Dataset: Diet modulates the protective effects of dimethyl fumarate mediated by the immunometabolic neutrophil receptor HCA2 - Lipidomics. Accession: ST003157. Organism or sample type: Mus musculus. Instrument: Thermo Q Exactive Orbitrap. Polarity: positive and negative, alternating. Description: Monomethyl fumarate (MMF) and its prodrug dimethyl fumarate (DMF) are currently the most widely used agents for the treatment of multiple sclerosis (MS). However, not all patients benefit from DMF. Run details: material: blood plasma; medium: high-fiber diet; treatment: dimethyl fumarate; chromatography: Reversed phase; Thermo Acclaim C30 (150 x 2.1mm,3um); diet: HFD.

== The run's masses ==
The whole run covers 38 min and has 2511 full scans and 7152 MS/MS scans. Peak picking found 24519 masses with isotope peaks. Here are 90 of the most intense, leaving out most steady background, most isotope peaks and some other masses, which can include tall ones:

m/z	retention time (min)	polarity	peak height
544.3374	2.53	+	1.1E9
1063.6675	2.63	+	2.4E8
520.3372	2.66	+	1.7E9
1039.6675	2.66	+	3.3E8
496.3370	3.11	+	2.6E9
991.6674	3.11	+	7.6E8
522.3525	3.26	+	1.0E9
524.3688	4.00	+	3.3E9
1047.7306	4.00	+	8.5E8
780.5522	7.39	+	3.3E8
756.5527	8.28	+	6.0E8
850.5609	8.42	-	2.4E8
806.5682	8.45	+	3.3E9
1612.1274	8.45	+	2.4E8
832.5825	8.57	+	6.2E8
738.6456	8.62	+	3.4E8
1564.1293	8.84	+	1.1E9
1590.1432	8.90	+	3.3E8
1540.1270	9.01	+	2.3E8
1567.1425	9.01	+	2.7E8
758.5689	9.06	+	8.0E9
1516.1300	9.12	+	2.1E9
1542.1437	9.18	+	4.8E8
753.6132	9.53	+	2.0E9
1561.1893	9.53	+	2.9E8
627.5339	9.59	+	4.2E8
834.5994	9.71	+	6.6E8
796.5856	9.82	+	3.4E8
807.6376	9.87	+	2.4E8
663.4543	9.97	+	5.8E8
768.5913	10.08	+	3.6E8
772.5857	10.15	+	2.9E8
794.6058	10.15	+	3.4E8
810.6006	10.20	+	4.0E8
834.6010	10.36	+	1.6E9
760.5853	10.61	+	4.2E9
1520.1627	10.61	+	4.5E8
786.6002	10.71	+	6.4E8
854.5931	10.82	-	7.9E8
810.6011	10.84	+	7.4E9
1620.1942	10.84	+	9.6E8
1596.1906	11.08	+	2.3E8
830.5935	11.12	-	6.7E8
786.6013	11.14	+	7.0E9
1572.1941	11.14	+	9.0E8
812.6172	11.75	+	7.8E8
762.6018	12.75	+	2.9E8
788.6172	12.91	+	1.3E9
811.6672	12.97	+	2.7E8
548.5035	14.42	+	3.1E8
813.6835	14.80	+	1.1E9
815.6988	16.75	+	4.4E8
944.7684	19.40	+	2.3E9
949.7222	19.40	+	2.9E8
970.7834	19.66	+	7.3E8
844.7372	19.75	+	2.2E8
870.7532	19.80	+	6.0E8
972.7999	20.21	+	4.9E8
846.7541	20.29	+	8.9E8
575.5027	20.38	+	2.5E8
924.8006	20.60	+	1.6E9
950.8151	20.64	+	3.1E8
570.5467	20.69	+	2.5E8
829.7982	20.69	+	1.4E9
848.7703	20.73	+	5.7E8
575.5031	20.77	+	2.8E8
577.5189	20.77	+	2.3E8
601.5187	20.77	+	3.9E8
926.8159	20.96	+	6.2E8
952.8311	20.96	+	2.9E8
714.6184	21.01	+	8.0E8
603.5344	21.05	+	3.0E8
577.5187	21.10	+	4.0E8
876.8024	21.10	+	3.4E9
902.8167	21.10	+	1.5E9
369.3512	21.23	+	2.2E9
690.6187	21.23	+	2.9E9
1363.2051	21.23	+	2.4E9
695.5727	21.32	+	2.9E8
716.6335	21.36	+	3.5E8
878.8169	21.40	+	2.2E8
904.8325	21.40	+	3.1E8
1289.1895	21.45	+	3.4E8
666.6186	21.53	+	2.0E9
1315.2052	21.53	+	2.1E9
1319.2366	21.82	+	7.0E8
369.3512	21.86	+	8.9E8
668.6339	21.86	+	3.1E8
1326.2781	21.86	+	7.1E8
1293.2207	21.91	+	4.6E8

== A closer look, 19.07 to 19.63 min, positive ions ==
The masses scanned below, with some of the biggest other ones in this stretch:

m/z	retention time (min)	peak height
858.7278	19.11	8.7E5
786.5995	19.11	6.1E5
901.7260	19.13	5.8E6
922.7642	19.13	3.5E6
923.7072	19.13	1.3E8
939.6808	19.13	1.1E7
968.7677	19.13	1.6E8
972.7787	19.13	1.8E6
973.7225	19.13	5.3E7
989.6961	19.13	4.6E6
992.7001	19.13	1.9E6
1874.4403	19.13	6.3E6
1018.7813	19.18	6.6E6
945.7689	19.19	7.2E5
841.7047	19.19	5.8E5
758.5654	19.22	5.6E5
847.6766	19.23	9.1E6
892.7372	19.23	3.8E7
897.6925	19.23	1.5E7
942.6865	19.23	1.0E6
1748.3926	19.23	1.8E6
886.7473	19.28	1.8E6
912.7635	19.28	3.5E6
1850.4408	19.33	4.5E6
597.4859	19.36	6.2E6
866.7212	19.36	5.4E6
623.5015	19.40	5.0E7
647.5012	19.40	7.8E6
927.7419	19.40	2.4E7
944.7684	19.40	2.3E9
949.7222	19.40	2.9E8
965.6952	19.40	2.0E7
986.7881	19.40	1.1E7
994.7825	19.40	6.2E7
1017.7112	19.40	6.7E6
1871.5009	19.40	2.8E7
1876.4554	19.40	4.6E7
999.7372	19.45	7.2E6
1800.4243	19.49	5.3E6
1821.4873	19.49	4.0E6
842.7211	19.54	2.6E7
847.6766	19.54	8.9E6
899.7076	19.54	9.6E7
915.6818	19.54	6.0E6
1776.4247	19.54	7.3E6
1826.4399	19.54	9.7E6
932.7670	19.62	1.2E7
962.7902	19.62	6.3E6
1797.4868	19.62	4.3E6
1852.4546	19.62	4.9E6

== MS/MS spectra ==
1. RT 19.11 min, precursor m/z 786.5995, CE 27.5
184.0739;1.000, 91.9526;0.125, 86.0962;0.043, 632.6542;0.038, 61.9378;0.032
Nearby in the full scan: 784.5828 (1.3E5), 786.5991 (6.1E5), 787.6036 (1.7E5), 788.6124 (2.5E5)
Fragments are those of a phosphatidylcholine. Mass fits PC 36:2, C44H84NO8P, as [M+H]+. Only the total of carbons and double bonds is known.
Peak assignments: m/z 86.0962 C5H12N+; m/z 184.0739 C5H15NO4P+

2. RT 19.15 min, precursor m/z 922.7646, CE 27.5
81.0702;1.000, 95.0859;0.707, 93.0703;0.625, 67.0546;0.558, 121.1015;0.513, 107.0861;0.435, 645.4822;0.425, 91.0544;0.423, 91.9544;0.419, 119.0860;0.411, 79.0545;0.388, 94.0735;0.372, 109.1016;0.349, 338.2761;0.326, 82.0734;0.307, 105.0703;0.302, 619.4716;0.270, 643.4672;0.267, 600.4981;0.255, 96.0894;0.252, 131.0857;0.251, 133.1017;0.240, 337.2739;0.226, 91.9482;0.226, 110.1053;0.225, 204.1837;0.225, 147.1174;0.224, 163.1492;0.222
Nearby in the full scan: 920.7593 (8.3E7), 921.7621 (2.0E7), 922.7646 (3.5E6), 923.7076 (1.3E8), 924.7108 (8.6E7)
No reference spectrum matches. Formula: undetermined. Fragments with one fitting formula: 163.1492 C12H19+, 147.1174 C11H15+, 133.1017 C10H13+, 131.0857 C10H11+, 121.1015 C9H13+, 119.0860 C9H11+, 109.1016 C8H13+, 107.0861 C8H11+, 105.0703 C8H9+, 95.0859 C7H11+, 93.0703 C7H9+, 91.0544 C7H7+, 81.0702 C6H9+, 79.0545 C6H7+, 67.0546 C5H7+. Commonly read as 91.0544 (benzyl or tropylium), though other structures fit.

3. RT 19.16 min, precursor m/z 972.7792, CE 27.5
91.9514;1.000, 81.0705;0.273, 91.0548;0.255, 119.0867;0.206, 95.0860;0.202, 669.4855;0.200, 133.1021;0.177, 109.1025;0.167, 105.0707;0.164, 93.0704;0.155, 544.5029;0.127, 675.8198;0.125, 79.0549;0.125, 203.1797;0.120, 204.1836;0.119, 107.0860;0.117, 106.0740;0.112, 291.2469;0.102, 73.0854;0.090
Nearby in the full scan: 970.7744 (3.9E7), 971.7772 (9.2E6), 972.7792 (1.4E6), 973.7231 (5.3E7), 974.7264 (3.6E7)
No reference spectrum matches. Formula: undetermined. Fragments with one fitting formula: 133.1021 C10H13+, 119.0867 C9H11+, 109.1025 C8H13+, 107.0860 C8H11+, 105.0707 C8H9+, 95.0860 C7H11+, 93.0704 C7H9+, 91.0548 C7H7+, 81.0705 C6H9+, 79.0549 C6H7+. Commonly read as 91.0548 (benzyl or tropylium), though other structures fit.

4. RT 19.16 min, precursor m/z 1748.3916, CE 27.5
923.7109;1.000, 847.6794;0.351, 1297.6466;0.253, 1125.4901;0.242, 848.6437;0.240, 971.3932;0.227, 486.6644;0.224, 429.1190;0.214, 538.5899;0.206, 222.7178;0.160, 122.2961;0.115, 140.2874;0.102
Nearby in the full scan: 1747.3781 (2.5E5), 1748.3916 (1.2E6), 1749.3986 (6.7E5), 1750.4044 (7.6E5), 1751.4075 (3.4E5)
Tentative composition C112H188NaO12+. This ion alone may not settle the call. Much of the strong signal is not assigned to this ion.

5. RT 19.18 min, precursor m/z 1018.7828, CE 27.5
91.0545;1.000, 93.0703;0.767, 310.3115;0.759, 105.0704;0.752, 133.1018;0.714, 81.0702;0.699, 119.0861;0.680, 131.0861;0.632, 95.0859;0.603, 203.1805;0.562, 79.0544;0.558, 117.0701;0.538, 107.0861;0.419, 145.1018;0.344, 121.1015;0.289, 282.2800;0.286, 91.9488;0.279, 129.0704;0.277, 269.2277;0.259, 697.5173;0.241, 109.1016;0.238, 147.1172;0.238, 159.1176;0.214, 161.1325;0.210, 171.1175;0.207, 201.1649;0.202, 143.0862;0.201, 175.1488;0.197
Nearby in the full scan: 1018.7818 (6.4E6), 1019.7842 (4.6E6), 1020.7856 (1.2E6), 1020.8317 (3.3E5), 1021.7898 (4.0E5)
The ion is C67H104NO6+. Class: Glycerolipids.
Peak assignments: m/z 79.0544 C6H7+; m/z 81.0702 C6H9+; m/z 91.0545 C7H7+; m/z 93.0703 C7H9+; m/z 95.0859 C7H11+; m/z 105.0704 C8H9+; m/z 107.0861 C8H11+; m/z 109.1016 C8H13+; m/z 117.0701 C9H9+; m/z 119.0861 C9H11+; m/z 121.1015 C9H13+; m/z 129.0704 C10H9+; m/z 131.0861 C10H11+; m/z 133.1018 C10H13+; m/z 143.0862 C11H11+; m/z 145.1018 C11H13+; m/z 147.1172 C11H15+; m/z 159.1176 C12H15+; m/z 161.1325 C12H17+; m/z 171.1175 C13H15+; m/z 175.1488 C13H19+; m/z 201.1649 C15H21+; m/z 203.1805 C15H23+; m/z 269.2277 C20H29+; m/z 282.2800 C18H36NO+; m/z 310.3115 C20H40NO+; m/z 697.5173 C47H69O4+

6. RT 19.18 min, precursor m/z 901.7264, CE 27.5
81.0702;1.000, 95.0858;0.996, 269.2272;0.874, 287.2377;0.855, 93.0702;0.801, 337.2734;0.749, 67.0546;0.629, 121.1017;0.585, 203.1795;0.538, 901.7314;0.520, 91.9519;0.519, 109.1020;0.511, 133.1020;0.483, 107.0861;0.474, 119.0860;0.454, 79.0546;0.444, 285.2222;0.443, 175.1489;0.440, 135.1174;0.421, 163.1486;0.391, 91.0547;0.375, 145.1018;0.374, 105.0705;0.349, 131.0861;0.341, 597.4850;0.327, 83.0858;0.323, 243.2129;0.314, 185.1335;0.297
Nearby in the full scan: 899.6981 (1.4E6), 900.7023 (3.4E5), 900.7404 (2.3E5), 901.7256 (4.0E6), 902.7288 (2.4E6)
Tentative composition C59H97O6+.
Peak assignments: m/z 67.0546 C5H7+; m/z 79.0546 C6H7+; m/z 81.0702 C6H9+; m/z 83.0858 C6H11+; m/z 91.0547 C7H7+; m/z 93.0702 C7H9+; m/z 95.0858 C7H11+; m/z 105.0705 C8H9+; m/z 107.0861 C8H11+; m/z 109.1020 C8H13+; m/z 119.0860 C9H11+; m/z 121.1017 C9H13+; m/z 131.0861 C10H11+; m/z 133.1020 C10H13+; m/z 135.1174 C10H15+; m/z 145.1018 C11H13+; m/z 163.1486 C12H19+; m/z 175.1489 C13H19+; m/z 185.1335 C14H17+; m/z 203.1795 C15H23+; m/z 243.2129 C18H27+; m/z 269.2272 C20H29+; m/z 285.2222 C20H29O+; m/z 287.2377 C20H31O+; m/z 337.2734 C21H37O3+; m/z 597.4850 C39H65O4+; m/z 901.7314 precursor

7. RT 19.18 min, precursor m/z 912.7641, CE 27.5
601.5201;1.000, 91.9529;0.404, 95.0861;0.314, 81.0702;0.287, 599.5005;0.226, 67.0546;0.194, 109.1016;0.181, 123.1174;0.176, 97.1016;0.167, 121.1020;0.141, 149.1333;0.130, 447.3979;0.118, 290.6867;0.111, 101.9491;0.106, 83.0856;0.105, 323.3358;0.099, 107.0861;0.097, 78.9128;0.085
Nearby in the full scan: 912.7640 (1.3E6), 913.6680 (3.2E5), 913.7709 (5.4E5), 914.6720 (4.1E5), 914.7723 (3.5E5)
Tentative composition C57H102NO7+.
Peak assignments: m/z 67.0546 C5H7+; m/z 81.0702 C6H9+; m/z 83.0856 C6H11+; m/z 95.0861 C7H11+; m/z 97.1016 C7H13+; m/z 107.0861 C8H11+; m/z 109.1016 C8H13+; m/z 121.1020 C9H13+; m/z 123.1174 C9H15+; m/z 149.1333 C11H17+; m/z 447.3979 C33H51+; m/z 599.5005 C39H67O4+; m/z 601.5201 C39H69O4+

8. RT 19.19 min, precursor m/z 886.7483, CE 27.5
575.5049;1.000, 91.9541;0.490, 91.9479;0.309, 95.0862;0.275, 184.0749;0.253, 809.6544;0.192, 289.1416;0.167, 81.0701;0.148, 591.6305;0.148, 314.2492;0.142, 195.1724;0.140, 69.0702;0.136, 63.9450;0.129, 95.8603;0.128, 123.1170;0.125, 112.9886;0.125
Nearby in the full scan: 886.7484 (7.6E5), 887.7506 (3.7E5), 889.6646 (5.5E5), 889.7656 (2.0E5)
The ion is C55H100NO7+. This scan alone may not settle the call.
Peak assignments: m/z 69.0702 C5H9+; m/z 81.0701 C6H9+; m/z 95.0862 C7H11+; m/z 112.9886 C4HO4+; m/z 123.1170 C9H15+; m/z 184.0749 C12H10NO+; m/z 314.2492 C21H32NO+; m/z 575.5049 C37H67O4+

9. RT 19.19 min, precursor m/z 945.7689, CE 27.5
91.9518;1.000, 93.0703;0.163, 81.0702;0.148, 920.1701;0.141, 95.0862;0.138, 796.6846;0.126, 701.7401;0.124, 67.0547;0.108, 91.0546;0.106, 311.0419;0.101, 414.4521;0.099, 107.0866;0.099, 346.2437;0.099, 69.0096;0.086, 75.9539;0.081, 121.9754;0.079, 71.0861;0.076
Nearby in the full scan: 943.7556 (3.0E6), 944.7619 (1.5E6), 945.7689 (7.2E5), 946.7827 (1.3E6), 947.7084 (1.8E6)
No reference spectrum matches. Formula: undetermined. Fragments with one fitting formula: 107.0866 C8H11+, 95.0862 C7H11+, 93.0703 C7H9+, 91.0546 C7H7+, 81.0702 C6H9+, 71.0861 C5H11+, 69.0096 C2HN2O+, 67.0547 C5H7+.

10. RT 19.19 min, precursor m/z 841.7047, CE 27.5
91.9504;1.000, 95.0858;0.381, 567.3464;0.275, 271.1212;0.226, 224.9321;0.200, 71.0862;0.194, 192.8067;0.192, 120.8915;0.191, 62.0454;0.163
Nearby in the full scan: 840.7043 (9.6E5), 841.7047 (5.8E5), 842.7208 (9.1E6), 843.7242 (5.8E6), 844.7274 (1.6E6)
Tentative composition C53H94NO6+. What was isolated is the M+1 isotope of that ion.

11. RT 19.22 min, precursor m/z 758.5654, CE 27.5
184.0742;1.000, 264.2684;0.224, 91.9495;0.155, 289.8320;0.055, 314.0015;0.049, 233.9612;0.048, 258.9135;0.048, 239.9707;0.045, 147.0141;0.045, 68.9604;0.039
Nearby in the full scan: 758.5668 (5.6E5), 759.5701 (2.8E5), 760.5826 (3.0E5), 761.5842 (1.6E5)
Level 3: PC 34:2 | C42H80NO8P | [M+H]+.
Peak assignments: m/z 184.0742 C5H15NO4P+; m/z 264.2684 C18H34N+

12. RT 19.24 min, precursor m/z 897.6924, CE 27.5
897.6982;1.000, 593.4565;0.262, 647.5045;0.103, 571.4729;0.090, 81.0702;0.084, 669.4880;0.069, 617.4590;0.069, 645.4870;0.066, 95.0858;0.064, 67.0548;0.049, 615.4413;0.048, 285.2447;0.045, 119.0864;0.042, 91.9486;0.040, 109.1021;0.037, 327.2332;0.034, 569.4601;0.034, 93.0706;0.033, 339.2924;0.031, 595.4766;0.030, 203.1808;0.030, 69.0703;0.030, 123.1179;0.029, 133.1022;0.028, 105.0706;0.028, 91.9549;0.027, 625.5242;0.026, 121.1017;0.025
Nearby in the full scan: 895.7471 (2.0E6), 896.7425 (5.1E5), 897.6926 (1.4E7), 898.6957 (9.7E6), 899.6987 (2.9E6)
Tentative composition C57H94NaO6+.
Peak assignments: m/z 67.0548 C5H7+; m/z 69.0703 C5H9+; m/z 81.0702 C6H9+; m/z 93.0706 C7H9+; m/z 95.0858 C7H11+; m/z 105.0706 C8H9+; m/z 109.1021 C8H13+; m/z 119.0864 C9H11+; m/z 121.1017 C9H13+; m/z 123.1179 C9H15+; m/z 133.1022 C10H13+; m/z 203.1808 C15H23+; m/z 285.2447 C17H33O3+; m/z 339.2924 C21H39O3+; m/z 625.5242 C41H69O4+; m/z 669.4880 C43H66NaO4+; m/z 897.6982 precursor

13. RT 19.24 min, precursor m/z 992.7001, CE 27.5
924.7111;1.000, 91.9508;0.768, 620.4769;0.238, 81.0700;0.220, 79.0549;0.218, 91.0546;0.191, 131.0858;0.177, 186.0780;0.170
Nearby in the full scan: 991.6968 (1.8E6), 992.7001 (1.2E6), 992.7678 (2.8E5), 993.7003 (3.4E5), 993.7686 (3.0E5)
Tentatively the lipid Hex2Cer 44:6;O2 (C56H97NO13, [M+H]+).
Peak assignments: m/z 79.0549 C6H7+; m/z 81.0700 C6H9+; m/z 91.0546 C7H7+; m/z 131.0858 C10H11+; m/z 186.0780 C8H12NO4+; m/z 620.4769 C33H66NO9+

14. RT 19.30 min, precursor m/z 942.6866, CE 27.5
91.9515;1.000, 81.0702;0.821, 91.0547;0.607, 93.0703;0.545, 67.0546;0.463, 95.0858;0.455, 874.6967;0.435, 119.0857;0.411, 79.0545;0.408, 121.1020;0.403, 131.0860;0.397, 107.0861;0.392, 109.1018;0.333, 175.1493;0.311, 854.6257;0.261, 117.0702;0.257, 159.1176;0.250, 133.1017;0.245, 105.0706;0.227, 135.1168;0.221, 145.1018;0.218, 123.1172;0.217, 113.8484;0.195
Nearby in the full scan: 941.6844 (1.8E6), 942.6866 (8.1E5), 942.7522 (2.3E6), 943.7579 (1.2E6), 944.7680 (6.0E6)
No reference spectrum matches. Formula: undetermined. Fragments with one fitting formula: 159.1176 C12H15+, 145.1018 C11H13+, 133.1017 C10H13+, 131.0860 C10H11+, 123.1172 C9H15+, 121.1020 C9H13+, 119.0857 C9H11+, 117.0702 C9H9+, 109.1018 C8H13+, 107.0861 C8H11+, 105.0706 C8H9+, 95.0858 C7H11+, 93.0703 C7H9+, 91.0547 C7H7+, 81.0702 C6H9+, 79.0545 C6H7+, 67.0546 C5H7+. Commonly read as 91.0547 (benzyl or tropylium), though other structures fit. The spectrum may be mixed.

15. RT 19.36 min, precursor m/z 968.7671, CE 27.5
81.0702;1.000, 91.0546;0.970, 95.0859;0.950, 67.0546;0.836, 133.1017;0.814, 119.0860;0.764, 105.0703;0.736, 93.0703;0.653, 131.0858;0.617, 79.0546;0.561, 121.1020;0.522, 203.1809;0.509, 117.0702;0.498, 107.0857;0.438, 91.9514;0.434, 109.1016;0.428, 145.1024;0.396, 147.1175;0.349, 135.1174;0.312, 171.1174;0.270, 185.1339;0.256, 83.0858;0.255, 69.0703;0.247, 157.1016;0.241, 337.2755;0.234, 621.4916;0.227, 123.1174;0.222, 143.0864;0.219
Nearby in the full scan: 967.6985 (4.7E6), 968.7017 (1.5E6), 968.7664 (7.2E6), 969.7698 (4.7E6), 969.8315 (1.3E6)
Level 3: TG 60:12 | C63H98O6 | [M+NH4]+. Only the total of carbons and double bonds is known.
Peak assignments: m/z 67.0546 C5H7+; m/z 69.0703 C5H9+; m/z 79.0546 C6H7+; m/z 81.0702 C6H9+; m/z 83.0858 C6H11+; m/z 91.0546 C7H7+; m/z 93.0703 C7H9+; m/z 95.0859 C7H11+; m/z 105.0703 C8H9+; m/z 107.0857 C8H11+; m/z 109.1016 C8H13+; m/z 117.0702 C9H9+; m/z 119.0860 C9H11+; m/z 121.1020 C9H13+; m/z 123.1174 C9H15+; m/z 131.0858 C10H11+; m/z 133.1017 C10H13+; m/z 135.1174 C10H15+; m/z 143.0864 C11H11+; m/z 145.1024 C11H13+; m/z 147.1175 C11H15+; m/z 157.1016 C12H13+; m/z 171.1174 C13H15+; m/z 185.1339 C14H17+; m/z 203.1809 C15H23+; m/z 337.2755 C21H37O3+; m/z 621.4916 C41H65O4+

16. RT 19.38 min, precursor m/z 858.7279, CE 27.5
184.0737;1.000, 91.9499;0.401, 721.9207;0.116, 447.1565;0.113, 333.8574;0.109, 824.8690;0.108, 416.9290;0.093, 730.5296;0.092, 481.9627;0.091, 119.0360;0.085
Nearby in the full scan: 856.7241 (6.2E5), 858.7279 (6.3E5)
ether phosphatidylcholine; PC O-42:1; C50H100NO7P; [M+H]+. Sum composition; the individual chains are not resolved.
Peak assignments: m/z 184.0737 C5H15NO4P+

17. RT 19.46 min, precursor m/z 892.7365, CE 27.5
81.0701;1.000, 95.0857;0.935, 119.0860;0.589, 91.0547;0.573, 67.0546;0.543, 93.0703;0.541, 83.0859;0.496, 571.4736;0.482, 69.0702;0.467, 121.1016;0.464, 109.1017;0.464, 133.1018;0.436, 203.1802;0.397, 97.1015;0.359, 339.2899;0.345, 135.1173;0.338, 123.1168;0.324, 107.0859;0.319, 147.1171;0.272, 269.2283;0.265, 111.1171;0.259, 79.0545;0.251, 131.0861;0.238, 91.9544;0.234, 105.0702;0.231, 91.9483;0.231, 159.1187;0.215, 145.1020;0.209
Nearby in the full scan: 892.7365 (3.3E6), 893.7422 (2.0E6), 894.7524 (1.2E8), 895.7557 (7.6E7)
Tentative composition C57H98NO6+.
Peak assignments: m/z 67.0546 C5H7+; m/z 69.0702 C5H9+; m/z 79.0545 C6H7+; m/z 81.0701 C6H9+; m/z 83.0859 C6H11+; m/z 91.0547 C7H7+; m/z 93.0703 C7H9+; m/z 95.0857 C7H11+; m/z 97.1015 C7H13+; m/z 105.0702 C8H9+; m/z 107.0859 C8H11+; m/z 109.1017 C8H13+; m/z 111.1171 C8H15+; m/z 119.0860 C9H11+; m/z 121.1016 C9H13+; m/z 123.1168 C9H15+; m/z 131.0861 C10H11+; m/z 133.1018 C10H13+; m/z 135.1173 C10H15+; m/z 145.1020 C11H13+; m/z 147.1171 C11H15+; m/z 159.1187 C12H15+; m/z 203.1802 C15H23+; m/z 269.2283 C20H29+; m/z 339.2899 C21H39O3+; m/z 571.4736 C37H63O4+

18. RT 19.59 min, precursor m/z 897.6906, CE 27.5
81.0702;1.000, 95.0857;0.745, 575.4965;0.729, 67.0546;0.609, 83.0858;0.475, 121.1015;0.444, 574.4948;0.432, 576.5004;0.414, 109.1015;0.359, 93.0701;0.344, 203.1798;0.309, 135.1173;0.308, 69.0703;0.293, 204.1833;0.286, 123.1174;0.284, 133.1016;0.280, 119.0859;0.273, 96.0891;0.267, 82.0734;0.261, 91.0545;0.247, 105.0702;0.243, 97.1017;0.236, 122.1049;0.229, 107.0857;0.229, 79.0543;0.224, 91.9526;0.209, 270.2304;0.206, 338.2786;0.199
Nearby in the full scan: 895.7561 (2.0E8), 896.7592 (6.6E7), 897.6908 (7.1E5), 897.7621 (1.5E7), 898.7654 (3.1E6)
Tentative composition C57H94NaO6+. The spectrum may be mixed.
Peak assignments: m/z 67.0546 C5H7+; m/z 69.0703 C5H9+; m/z 79.0543 C6H7+; m/z 81.0702 C6H9+; m/z 83.0858 C6H11+; m/z 91.0545 C7H7+; m/z 93.0701 C7H9+; m/z 95.0857 C7H11+; m/z 97.1017 C7H13+; m/z 105.0702 C8H9+; m/z 107.0857 C8H11+; m/z 109.1015 C8H13+; m/z 119.0859 C9H11+; m/z 121.1015 C9H13+; m/z 123.1174 C9H15+; m/z 133.1016 C10H13+; m/z 135.1173 C10H15+; m/z 203.1798 C15H23+

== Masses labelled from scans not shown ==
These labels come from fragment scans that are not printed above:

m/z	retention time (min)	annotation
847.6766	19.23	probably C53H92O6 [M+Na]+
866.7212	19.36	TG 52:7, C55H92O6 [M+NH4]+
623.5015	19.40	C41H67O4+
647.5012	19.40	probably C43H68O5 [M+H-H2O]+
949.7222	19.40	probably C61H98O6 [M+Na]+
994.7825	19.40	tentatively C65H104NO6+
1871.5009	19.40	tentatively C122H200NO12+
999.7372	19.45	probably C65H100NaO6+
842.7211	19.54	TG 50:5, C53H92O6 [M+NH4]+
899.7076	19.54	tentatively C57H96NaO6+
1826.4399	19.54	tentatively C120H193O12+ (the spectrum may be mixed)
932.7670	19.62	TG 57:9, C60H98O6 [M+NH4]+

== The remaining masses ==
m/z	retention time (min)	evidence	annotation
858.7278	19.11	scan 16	PC O-42:1, C50H100NO7P [M+H]+
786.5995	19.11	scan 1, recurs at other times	PC 36:2, C44H84NO8P [M+H]+ (perhaps background, or a peak's tail)
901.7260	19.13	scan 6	tentatively C59H97O6+, which with 923.7072 and 939.6808 fits [M+H]+ of C59H96O6
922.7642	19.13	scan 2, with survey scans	probably an isotope peak of 918.7529
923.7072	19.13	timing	probably [M+Na]+ of the molecule that gives 901.7260 (tentatively C59H96O6)
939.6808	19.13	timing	probably [M+K]+ of the molecule that gives 901.7260 (tentatively C59H96O6)
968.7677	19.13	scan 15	TG 60:12, C63H98O6 [M+NH4]+
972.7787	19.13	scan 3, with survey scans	probably an isotope peak of 968.7677
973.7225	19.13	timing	probably [M+Na]+ of the molecule that gives 968.7677 (TG 60:12)
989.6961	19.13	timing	probably [M+K]+ of the molecule that gives 968.7677 (TG 60:12)
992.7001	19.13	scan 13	tentatively Hex2Cer 44:6;O2, C56H97NO13 [M+H]+
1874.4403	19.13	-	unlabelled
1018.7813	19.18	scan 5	C67H104NO6+
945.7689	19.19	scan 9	unlabelled
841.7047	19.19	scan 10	perhaps an isotope peak of C53H94NO6+
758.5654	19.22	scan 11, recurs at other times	PC 34:2, C42H80NO8P [M+H]+ (perhaps background, or a peak's tail)
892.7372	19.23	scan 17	tentatively C57H98NO6+
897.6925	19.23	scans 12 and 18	tentatively C57H94NaO6+
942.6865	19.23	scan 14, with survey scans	probably an isotope peak of 939.6808
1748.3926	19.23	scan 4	tentatively C112H188NaO12+ (the spectrum may be mixed)
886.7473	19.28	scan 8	probably C55H100NO7+
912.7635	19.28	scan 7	tentatively C57H102NO7+
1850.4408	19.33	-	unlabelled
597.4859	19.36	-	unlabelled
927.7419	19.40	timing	probably [M+H]+ of the molecule that gives 949.7222 (C61H98O6)
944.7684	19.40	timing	probably [M+NH4]+ of the molecule that gives 949.7222 (C61H98O6)
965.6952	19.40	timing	probably [M+K]+ of the molecule that gives 949.7222 (C61H98O6)
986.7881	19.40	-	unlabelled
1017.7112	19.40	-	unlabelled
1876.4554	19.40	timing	probably [2M+Na]+ of the molecule that gives 949.7222 (C61H98O6)
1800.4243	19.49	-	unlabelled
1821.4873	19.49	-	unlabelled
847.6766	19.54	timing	probably [M+Na]+ of the molecule that gives 842.7211 (TG 50:5)
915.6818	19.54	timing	probably [M+K]+ of the molecule that gives 899.7076 (tentatively C57H96O6)
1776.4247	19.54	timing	probably [2M+Na]+ of the molecule that gives 899.7076 (tentatively C57H96O6)
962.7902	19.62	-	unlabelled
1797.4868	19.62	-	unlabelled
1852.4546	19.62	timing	probably [2M+Na]+ of the molecule that gives 932.7670 (TG 57:9)

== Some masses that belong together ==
- At 19.13 min, 3 masses probably come from one molecule, TG 60:12 (C63H98O6): 968.7677 [M+NH4]+, 973.7225 [M+Na]+ and 989.6961 [M+K]+.
- At 19.13 min, 3 masses probably come from one molecule, C59H96O6: 901.7260 [M+H]+, 923.7072 [M+Na]+ and 939.6808 [M+K]+.
- At 19.40 min, 5 masses probably come from one molecule, C61H98O6: 949.7222 [M+Na]+, 927.7419 [M+H]+, 944.7684 [M+NH4]+, 965.6952 [M+K]+ and 1876.4554 [2M+Na]+.
- At 19.54 min, 2 masses probably come from one molecule, TG 50:5 (C53H92O6): 842.7211 [M+NH4]+ and 847.6766 [M+Na]+.
- At 19.54 min, 3 masses probably come from one molecule, C57H96O6: 899.7076 [M+Na]+, 915.6818 [M+K]+ and 1776.4247 [2M+Na]+.
- At 19.62 min, 2 masses probably come from one molecule, TG 57:9 (C60H98O6): 932.7670 [M+NH4]+ and 1852.4546 [2M+Na]+.